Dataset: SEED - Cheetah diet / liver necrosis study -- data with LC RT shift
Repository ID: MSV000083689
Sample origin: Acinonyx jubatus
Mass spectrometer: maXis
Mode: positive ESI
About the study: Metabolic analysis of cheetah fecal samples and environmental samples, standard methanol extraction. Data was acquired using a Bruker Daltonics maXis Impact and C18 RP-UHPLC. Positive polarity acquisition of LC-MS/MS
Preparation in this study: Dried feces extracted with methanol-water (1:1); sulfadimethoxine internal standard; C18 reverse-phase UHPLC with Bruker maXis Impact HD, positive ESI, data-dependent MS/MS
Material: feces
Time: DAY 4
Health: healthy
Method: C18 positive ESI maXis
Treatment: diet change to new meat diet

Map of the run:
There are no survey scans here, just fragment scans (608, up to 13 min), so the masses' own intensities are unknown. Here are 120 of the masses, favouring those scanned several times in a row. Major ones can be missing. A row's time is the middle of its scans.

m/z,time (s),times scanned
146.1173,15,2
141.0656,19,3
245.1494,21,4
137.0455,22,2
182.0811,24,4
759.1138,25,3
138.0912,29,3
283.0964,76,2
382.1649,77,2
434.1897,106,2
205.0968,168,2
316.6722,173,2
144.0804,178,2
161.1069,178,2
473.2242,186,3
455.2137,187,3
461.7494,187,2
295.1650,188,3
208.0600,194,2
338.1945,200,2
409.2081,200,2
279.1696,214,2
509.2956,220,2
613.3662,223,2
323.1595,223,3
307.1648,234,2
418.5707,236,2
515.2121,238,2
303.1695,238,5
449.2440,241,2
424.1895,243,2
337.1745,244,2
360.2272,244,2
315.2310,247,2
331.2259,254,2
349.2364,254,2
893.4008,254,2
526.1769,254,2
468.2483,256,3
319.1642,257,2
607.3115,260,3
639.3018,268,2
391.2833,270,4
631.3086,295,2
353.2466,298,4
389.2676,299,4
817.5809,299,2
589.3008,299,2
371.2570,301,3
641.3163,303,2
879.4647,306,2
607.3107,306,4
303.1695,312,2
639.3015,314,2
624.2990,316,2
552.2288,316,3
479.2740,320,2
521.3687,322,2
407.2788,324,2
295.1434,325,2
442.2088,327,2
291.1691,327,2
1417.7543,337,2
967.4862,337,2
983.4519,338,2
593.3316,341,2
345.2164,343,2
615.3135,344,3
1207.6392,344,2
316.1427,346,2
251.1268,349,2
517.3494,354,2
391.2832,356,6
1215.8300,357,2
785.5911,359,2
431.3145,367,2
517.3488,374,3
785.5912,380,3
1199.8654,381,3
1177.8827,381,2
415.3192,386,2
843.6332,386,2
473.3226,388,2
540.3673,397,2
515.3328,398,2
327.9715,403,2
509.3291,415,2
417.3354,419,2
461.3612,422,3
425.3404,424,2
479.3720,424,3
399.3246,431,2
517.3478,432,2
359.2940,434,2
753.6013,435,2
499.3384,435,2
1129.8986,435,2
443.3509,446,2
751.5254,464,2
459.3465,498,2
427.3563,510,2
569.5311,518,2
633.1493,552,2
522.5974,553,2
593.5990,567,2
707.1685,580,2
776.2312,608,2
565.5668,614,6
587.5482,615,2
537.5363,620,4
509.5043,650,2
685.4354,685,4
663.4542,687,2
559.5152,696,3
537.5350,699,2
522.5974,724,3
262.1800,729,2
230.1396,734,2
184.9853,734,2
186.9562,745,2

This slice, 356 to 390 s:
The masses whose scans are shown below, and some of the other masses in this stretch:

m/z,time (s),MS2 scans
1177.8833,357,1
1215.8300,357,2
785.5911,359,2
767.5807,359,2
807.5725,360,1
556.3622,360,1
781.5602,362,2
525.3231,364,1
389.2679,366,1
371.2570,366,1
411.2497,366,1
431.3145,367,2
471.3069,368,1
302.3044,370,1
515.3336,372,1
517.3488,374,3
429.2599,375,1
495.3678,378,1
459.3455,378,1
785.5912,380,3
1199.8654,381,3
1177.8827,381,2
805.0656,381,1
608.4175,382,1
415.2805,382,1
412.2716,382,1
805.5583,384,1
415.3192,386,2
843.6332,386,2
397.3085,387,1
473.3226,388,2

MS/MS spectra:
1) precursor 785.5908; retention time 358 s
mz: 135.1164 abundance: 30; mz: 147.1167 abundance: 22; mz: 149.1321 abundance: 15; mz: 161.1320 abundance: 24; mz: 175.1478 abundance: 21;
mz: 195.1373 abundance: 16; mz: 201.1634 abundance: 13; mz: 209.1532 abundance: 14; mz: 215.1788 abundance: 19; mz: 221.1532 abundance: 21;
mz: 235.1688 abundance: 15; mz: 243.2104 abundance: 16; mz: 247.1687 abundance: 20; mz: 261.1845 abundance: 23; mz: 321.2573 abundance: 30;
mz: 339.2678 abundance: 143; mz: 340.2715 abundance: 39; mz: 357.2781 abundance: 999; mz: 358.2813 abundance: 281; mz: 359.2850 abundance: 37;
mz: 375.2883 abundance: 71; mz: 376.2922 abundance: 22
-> Ion formula C48H81O8+; adduct and structure open.
Peak formulas, by exact mass:
339.2678 C24H35O+
357.2781 C24H37O2+
375.2883 C24H39O3+

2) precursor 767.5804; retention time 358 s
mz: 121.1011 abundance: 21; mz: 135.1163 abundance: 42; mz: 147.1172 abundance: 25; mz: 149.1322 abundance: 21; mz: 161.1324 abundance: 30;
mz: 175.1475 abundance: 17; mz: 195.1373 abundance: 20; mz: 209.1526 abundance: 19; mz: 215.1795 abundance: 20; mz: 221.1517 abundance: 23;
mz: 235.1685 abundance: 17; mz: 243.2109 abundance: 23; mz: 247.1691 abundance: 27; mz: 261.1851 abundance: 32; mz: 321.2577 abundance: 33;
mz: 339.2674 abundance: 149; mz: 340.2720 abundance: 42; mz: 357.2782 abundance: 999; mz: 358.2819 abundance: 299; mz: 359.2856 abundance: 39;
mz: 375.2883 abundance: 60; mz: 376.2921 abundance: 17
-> C48H79O7+; most likely C48H78O7 as [M+H]+. No structure assigned. Likely class: Steroids and steroid derivatives.
Chance of each structure for C48H78O7 [M+H]+:
CC(CCC(=O)OC1CCC2(C)C(C1)CC(O)C1C2CCC2(C)C(C(C)CCC(=O)O)CCC12)C1CCC2C3C(O)CC4CC(O)CCC4(C)C3CCC12C 12%
CC(CCC(=O)OC1CCC2(C)C(CCC3C2CC(O)C2(C)C(C(C)CCC(=O)O)CCC32)C1)C1CCC2C3CCC4CC(O)CCC4(C)C3CC(O)C12C 8%
CC(CCC(=O)O)C1CCC2C3C(O)CC4CC(OC(=O)CCC(C)C5CCC6C7CCC8CC(O)CCC8(C)C7CC(O)C56C)CCC4(C)C3CCC12C 3%
CC(CCC(=O)OC1CCC2(C)C(C1)CC(O)C1C2CCC2(C)C(C(C)CCC(=O)O)CCC12)C1CCC2C3CC(O)C4CC(O)CCC4(C)C3CCC12C 3%
CC(CCC(=O)OC1CC2CC(O)CCC2(C)C2CCC3(C)C(C(C)CCC(=O)O)CCC3C12)C1CCC2C3C(O)CC4CC(O)CCC4(C)C3CCC12C 3%
none of these 71%
Peak formulas, by exact mass:
135.1163 C10H15+
339.2674 C24H35O+
357.2782 C24H37O2+
375.2883 C24H39O3+

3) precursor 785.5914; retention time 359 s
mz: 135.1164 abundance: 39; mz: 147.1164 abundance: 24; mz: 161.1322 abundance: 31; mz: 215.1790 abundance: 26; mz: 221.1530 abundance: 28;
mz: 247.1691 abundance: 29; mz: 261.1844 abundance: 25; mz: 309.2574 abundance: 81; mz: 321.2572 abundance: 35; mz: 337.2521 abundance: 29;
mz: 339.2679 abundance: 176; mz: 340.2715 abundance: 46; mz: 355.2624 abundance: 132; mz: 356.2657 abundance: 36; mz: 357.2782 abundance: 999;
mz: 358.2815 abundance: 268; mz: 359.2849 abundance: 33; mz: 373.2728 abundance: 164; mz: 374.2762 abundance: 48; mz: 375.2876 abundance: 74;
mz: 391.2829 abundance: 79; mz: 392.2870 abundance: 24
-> Ion formula C48H81O8+; adduct and structure open. Likely class: Steroids and steroid derivatives.
Peak formulas, by exact mass:
309.2574 C23H33+
339.2679 C24H35O+
355.2624 C24H35O2+
357.2782 C24H37O2+
373.2728 C24H37O3+
375.2876 C24H39O3+
391.2829 C24H39O4+

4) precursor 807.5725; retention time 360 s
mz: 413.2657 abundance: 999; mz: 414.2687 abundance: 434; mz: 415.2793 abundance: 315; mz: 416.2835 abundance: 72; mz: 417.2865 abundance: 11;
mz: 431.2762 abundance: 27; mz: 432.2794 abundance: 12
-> Ion formula C48H80NaO8+; adduct and structure open. Likely class: Steroids and steroid derivatives.
Chance of each structure for C24H40O4 [2M+Na]+:
ChenoDeoxyCholic acid, CC(CCC(=O)O)C1CCC2C3C(O)CC4CC(O)CCC4(C)C3CCC12C 12%
Hyodeoxycholic acid, CC(CCC(=O)O)C1CCC2C3CC(O)C4CC(O)CCC4(C)C3CCC12C 9%
CC(CCC(=O)O)C1CCC2C3CCC4CC(O)CCC4(C)C3C(O)CC12C 7%
Isodeoxycholic acid, CC(CCC(=O)O)C1CCC2C3C(O)CC4CCCCC4(C)C3CC(O)C12C 3%
none of these 69%
Peak formulas, by exact mass:
415.2793 C24H40NaO4+

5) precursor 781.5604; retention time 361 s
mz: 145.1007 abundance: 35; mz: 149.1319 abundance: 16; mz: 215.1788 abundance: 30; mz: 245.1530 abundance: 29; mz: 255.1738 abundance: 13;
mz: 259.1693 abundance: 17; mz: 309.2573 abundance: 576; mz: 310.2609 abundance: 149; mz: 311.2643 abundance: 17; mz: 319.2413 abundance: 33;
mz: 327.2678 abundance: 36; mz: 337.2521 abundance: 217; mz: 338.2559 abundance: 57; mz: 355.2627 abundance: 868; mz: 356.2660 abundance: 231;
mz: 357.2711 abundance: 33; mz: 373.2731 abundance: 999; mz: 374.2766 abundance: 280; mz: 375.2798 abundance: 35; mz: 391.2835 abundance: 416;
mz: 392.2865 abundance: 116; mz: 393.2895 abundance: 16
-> Ion formula C48H77O8+; adduct and structure open. Likely class: Steroids and steroid derivatives.
Peak formulas, by exact mass:
309.2573 C23H33+
337.2521 C24H33O+
355.2627 C24H35O2+
373.2731 C24H37O3+
391.2835 C24H39O4+

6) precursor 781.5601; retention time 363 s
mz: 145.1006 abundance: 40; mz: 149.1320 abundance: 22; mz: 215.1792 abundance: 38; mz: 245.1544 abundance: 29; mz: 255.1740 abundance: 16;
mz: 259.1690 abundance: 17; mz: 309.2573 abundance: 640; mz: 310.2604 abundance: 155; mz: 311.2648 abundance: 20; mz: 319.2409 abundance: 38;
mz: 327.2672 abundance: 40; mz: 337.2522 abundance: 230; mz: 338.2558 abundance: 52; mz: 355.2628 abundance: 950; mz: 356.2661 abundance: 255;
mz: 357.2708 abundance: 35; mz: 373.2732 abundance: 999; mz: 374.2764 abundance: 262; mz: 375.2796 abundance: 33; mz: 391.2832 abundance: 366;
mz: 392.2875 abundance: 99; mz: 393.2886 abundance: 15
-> Ion formula C48H77O8+; adduct and structure open. Likely class: Steroids and steroid derivatives.
Peak formulas, by exact mass:
309.2573 C23H33+
327.2672 C23H35O+
337.2522 C24H33O+
355.2628 C24H35O2+
373.2732 C24H37O3+
391.2832 C24H39O4+

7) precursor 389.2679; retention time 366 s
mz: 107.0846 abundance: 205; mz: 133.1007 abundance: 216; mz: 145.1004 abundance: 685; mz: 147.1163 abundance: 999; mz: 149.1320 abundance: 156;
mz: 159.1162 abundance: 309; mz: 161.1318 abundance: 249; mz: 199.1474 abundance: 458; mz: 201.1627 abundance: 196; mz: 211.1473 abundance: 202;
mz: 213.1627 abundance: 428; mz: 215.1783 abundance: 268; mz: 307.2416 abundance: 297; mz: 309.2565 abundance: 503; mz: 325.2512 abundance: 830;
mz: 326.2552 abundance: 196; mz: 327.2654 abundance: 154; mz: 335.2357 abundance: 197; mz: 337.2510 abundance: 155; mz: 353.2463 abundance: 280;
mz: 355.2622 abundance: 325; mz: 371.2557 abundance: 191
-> Ion formula C24H37O4+; adduct and structure open. Likely class: Steroids and steroid derivatives.
Peak formulas, by exact mass:
107.0846 C8H11+
133.1007 C10H13+
145.1004 C11H13+
147.1163 C11H15+
149.1320 C11H17+
159.1162 C12H15+
161.1318 C12H17+
199.1474 C15H19+
201.1627 C15H21+
211.1473 C16H19+
213.1627 C16H21+
215.1783 C16H23+
307.2416 C23H31+
309.2565 C23H33+ (loss of CH4O4)
325.2512 C23H33O+ (loss of CH2O2 + H2O)
335.2357 C24H31O+ (loss of 3 H2O)
353.2463 C24H33O2+ (loss of 2 H2O)
371.2557 C24H35O3+ (loss of H2O)

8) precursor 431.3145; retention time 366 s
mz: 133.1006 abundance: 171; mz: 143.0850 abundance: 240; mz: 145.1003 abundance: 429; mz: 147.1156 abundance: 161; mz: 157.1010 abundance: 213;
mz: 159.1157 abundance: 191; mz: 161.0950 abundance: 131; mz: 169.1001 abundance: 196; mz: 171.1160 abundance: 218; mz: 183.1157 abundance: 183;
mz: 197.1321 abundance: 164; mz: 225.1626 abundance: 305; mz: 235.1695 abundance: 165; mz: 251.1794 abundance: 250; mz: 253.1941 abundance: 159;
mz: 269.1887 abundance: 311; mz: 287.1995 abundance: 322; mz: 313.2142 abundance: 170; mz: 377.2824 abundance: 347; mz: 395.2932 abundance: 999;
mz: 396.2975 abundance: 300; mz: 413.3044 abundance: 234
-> Ion formula C27H43O4+; adduct and structure open. Likely class: Steroids and steroid derivatives.
Peak formulas, by exact mass:
133.1006 C10H13+
143.0850 C11H11+
145.1003 C11H13+
147.1156 C11H15+
157.1010 C12H13+
159.1157 C12H15+
161.0950 C11H13O+
169.1001 C13H13+
171.1160 C13H15+
183.1157 C14H15+
197.1321 C15H17+
225.1626 C17H21+
235.1695 C15H23O2+
253.1941 C19H25+
269.1887 C19H25O+
287.1995 C19H27O2+
313.2142 C21H29O2+
377.2824 C27H37O+ (loss of 3 H2O)
395.2932 C27H39O2+ (loss of 2 H2O)
413.3044 C27H41O3+ (loss of H2O)

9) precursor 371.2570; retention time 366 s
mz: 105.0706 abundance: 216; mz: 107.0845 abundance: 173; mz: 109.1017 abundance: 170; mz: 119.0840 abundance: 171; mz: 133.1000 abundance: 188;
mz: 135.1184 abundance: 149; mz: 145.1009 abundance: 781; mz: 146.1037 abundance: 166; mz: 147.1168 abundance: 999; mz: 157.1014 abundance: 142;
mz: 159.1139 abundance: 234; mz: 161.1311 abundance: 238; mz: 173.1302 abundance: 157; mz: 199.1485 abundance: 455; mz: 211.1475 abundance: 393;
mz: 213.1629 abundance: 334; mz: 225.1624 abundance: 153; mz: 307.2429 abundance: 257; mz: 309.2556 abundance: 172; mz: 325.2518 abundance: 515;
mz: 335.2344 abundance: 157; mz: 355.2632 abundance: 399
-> Ion formula C24H35O3+; adduct and structure open. Likely class: Steroids and steroid derivatives.
Peak formulas, by exact mass:
107.0845 C8H11+
109.1017 C8H13+
133.1000 C10H13+
145.1009 C11H13+
147.1168 C11H15+
157.1014 C12H13+
161.1311 C12H17+
211.1475 C16H19+
213.1629 C16H21+
225.1624 C17H21+
309.2556 C23H33+ (loss of CH2O3)
325.2518 C23H33O+ (loss of CH2O2)
335.2344 C24H31O+ (loss of 2 H2O)

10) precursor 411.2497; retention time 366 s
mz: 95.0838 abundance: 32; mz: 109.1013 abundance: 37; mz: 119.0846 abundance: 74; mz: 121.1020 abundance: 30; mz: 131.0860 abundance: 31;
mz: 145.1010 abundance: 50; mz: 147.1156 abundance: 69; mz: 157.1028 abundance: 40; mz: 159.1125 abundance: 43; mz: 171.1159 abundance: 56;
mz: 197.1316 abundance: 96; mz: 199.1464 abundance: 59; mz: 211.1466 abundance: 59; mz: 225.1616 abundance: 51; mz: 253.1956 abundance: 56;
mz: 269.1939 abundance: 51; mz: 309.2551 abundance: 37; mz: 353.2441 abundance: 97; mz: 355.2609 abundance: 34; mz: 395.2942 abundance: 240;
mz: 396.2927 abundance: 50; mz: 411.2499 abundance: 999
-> Ion formula probably C24H36NaO4+.
Peak formulas, by exact mass:
109.1013 C8H13+
119.0846 C9H11+
131.0860 C10H11+
145.1010 C11H13+
147.1156 C11H15+
171.1159 C13H15+
197.1316 C15H17+
199.1464 C15H19+
211.1466 C16H19+
353.2441 C22H34NaO2+ (loss of C2H2O2)
411.2499 precursor

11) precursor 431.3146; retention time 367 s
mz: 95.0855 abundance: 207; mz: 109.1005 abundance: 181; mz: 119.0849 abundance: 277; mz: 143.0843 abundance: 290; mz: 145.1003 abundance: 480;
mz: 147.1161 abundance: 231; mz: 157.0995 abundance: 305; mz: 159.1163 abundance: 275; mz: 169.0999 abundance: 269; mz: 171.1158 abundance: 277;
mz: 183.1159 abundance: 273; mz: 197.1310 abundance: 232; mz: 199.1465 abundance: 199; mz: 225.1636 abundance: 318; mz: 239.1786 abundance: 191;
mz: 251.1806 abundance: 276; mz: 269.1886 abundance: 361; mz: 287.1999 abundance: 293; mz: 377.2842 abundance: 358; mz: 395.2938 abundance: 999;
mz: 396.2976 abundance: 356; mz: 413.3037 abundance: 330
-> Ion formula C27H43O4+; adduct and structure open. Likely class: Steroids and steroid derivatives.
Peak formulas, by exact mass:
95.0855 C7H11+
109.1005 C8H13+
119.0849 C9H11+
143.0843 C11H11+
145.1003 C11H13+
147.1161 C11H15+
159.1163 C12H15+
169.0999 C13H13+
171.1158 C13H15+
183.1159 C14H15+
197.1310 C15H17+
199.1465 C15H19+
225.1636 C17H21+
239.1786 C18H23+
269.1886 C19H25O+
287.1999 C19H27O2+
377.2842 C27H37O+ (loss of 3 H2O)
395.2938 C27H39O2+ (loss of 2 H2O)
413.3037 C27H41O3+ (loss of H2O)

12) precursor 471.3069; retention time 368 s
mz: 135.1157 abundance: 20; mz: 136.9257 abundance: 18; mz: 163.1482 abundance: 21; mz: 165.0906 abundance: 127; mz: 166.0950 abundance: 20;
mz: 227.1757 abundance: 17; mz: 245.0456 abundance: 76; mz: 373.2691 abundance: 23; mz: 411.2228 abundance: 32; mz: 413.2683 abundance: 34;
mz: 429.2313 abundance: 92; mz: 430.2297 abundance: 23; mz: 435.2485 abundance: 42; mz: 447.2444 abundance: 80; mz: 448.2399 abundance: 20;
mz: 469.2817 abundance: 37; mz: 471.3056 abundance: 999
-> Ion formula C27H44NaO5+; adduct and structure open. This ion alone may not settle the call.

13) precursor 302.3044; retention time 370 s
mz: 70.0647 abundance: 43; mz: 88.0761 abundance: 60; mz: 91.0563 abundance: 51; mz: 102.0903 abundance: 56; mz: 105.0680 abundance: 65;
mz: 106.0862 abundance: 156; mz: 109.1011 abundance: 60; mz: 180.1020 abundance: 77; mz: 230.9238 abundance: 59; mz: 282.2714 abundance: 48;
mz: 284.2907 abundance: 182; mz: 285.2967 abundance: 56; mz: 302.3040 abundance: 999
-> Ion formula C18H40NO2+; adduct and structure open.

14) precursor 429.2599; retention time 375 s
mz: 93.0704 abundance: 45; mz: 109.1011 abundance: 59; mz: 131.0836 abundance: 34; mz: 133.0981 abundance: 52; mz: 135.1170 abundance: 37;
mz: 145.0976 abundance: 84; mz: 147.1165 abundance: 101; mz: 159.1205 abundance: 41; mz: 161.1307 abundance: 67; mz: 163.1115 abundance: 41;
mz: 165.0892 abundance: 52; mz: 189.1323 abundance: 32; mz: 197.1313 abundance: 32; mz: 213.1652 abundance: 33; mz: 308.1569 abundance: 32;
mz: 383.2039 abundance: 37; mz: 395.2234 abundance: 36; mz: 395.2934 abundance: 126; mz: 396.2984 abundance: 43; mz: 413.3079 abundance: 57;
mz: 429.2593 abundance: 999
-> Ion formula probably C24H38NaO5+. This ion alone may not settle the call.

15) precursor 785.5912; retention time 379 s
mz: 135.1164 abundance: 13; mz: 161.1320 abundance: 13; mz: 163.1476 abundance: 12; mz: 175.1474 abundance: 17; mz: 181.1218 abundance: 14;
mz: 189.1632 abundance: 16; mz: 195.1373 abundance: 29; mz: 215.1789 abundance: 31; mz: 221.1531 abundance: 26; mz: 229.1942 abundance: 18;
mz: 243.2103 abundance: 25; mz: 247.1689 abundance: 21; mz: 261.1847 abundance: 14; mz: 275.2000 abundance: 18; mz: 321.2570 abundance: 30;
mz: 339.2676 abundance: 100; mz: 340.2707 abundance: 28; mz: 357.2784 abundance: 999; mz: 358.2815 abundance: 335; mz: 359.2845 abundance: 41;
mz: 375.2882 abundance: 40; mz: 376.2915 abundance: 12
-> Ion formula C48H81O8+; adduct and structure open. Likely class: Steroids and steroid derivatives.
Peak formulas, by exact mass:
339.2676 C24H35O+
357.2784 C24H37O2+

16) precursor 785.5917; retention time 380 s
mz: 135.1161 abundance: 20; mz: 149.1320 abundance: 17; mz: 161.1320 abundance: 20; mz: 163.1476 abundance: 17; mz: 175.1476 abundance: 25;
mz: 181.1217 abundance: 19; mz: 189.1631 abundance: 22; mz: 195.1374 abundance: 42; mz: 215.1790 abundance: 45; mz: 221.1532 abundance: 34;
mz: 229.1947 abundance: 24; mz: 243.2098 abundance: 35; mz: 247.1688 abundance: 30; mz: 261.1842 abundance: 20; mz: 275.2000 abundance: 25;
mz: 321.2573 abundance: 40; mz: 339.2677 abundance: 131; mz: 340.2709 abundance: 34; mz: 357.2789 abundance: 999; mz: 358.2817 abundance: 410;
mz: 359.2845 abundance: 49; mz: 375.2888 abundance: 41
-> Ion formula C48H81O8+; adduct and structure open. Likely class: Steroids and steroid derivatives.
Peak formulas, by exact mass:
195.1374 C12H19O2+
215.1790 C16H23+
339.2677 C24H35O+
357.2789 C24H37O2+
375.2888 C24H39O3+

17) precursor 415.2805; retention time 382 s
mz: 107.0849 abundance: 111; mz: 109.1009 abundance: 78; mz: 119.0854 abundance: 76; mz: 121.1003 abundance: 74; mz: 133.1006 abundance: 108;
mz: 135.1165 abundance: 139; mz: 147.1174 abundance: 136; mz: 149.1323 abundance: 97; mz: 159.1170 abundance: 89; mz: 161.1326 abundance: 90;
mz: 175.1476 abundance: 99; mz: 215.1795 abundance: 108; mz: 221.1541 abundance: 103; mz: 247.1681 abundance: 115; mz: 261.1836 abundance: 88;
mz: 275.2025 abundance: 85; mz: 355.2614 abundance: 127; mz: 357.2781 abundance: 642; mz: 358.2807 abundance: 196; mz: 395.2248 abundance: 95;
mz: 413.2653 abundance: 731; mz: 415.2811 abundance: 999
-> Ion formula C24H40NaO4+; adduct and structure open. Likely class: Steroids and steroid derivatives.
Peak formulas, by exact mass:
107.0849 C8H11+
109.1009 C8H13+
119.0854 C9H11+
121.1003 C9H13+
133.1006 C10H13+
135.1165 C10H15+
149.1323 C11H17+
159.1170 C12H15+
161.1326 C12H17+
175.1476 C13H19+
215.1795 C16H23+
247.1681 C16H23O2+
261.1836 C17H25O2+
355.2614 C24H35O2+
357.2781 C24H37O2+
415.2811 precursor

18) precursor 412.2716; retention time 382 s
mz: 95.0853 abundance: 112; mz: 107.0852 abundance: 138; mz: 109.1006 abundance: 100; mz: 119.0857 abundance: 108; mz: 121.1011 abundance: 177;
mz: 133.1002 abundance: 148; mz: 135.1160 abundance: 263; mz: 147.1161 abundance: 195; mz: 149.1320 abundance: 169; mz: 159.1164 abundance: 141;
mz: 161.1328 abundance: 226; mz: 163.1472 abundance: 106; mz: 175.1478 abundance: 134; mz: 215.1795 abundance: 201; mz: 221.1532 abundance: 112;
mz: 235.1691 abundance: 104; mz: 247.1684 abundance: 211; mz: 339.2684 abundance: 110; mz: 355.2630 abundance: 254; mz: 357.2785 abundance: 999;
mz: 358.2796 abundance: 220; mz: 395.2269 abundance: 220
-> Fragments with one fitting formula: 163.1472 C12H19+, 159.1164 C12H15+, 149.1320 C11H17+, 147.1161 C11H15+, 135.1160 C10H15+, 133.1002 C10H13+, 121.1011 C9H13+, 119.0857 C9H11+, 109.1006 C8H13+, 107.0852 C8H11+, 95.0853 C7H11+. No confident formula. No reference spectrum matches.

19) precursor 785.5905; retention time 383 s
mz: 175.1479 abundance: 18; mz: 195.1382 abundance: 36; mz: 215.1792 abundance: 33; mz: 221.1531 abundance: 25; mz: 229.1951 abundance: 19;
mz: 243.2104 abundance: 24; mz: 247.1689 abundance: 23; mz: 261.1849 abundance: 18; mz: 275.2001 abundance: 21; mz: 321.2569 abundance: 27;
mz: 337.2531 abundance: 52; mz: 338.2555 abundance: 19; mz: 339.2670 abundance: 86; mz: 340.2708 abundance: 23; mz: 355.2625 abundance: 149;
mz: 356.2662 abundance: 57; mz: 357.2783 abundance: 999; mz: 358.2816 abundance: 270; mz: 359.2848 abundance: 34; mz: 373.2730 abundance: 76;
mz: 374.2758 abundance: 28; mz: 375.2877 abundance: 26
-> Ion formula C48H81O8+; adduct and structure open. Likely class: Steroids and steroid derivatives.
Peak formulas, by exact mass:
339.2670 C24H35O+
355.2625 C24H35O2+
357.2783 C24H37O2+
373.2730 C24H37O3+

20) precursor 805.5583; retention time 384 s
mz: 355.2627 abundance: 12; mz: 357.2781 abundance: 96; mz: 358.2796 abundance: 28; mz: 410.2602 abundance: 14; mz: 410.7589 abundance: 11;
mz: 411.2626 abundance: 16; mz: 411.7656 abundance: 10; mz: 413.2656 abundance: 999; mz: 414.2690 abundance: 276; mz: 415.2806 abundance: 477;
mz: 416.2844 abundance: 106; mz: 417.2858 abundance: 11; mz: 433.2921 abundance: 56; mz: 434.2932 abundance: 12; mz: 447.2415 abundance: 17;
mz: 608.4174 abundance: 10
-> [M+Na]+ of C48H78O8; a weak lead is CC(CCC(=O)O)C1CCC2C3C(O)CC4CC(OC(=O)CCC(C)C5CCC6C7C(O)CC8CC(O)CCC8(C)C7CC(O)C56C)CCC4(C)C3CCC12C or something close to it. This ion alone may not settle the call.
Peak formulas, by exact mass:
357.2781 C24H37O2+
415.2806 C24H40NaO4+

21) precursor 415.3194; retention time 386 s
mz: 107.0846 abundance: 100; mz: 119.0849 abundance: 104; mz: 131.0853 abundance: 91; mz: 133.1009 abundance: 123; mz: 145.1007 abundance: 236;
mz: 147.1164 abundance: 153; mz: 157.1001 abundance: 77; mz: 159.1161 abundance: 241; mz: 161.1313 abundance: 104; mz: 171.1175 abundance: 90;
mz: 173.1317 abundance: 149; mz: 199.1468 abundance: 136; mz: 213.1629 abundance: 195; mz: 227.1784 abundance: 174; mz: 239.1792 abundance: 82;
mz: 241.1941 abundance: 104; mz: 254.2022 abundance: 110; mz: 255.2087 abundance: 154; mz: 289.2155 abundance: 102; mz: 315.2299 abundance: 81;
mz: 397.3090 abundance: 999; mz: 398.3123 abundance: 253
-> Ion formula C27H43O3+; adduct and structure open. Likely class: Steroids and steroid derivatives.
Peak formulas, by exact mass:
107.0846 C8H11+
119.0849 C9H11+
131.0853 C10H11+
133.1009 C10H13+
145.1007 C11H13+
147.1164 C11H15+
157.1001 C12H13+
159.1161 C12H15+
161.1313 C12H17+
173.1317 C13H17+
199.1468 C15H19+
213.1629 C16H21+
227.1784 C17H23+
239.1792 C18H23+
241.1941 C18H25+
254.2022 C19H26+•
255.2087 C19H27+
289.2155 C19H29O2+
315.2299 C21H31O2+
397.3090 C27H41O2+ (loss of H2O)

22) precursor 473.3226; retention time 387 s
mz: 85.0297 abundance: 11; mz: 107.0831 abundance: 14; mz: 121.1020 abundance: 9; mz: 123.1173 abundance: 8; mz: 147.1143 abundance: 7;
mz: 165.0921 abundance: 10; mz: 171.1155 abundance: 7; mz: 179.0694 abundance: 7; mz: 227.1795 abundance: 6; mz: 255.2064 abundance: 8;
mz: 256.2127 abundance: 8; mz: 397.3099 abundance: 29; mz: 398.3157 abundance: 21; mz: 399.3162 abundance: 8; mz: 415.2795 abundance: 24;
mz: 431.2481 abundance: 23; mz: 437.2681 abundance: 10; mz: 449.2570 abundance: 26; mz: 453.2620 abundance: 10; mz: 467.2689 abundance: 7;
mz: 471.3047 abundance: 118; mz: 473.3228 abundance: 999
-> Ion formula C27H46NaO5+; adduct and structure open.

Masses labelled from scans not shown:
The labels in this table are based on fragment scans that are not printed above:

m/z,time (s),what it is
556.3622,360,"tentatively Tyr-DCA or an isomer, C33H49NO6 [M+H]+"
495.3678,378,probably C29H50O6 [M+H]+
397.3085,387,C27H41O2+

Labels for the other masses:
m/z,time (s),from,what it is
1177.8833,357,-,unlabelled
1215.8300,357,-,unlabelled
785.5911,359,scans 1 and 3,C48H81O8+
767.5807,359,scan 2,probably C48H78O7 [M+H]+
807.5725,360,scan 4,C48H80NaO8+
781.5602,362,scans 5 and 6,C48H77O8+
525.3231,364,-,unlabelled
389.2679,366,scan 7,C24H37O4+
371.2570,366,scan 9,C24H35O3+
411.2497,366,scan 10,tentatively C24H36NaO4+
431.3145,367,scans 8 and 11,C27H43O4+
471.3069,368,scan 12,probably C27H44NaO5+
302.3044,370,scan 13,probably C18H40NO2+
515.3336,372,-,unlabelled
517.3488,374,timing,probably [M+Na]+ of the molecule that gives 495.3678 (C29H50O6)
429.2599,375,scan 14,tentatively C24H38NaO5+
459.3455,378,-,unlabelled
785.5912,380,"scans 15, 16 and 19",C48H81O8+
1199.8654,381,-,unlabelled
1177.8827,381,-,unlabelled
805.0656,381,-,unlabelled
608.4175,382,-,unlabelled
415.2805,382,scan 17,C24H40NaO4+
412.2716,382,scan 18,unlabelled
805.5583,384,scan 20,"tentatively CC(CCC(=O)O)C1CCC2C3C(O)CC4CC(OC(=O)CCC(C)C5CCC6C7C(O)CC8CC(O)CCC8(C)C7CC(O)C56C)CCC4(C)C3CCC12C or an isomer, C48H78O8 [M+Na]+"
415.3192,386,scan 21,C27H43O3+
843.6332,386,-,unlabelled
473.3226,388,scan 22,probably C27H46NaO5+

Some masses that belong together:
- At 378 s, 2 masses probably come from one molecule, C29H50O6: 495.3678 [M+H]+ and 517.3488 [M+Na]+.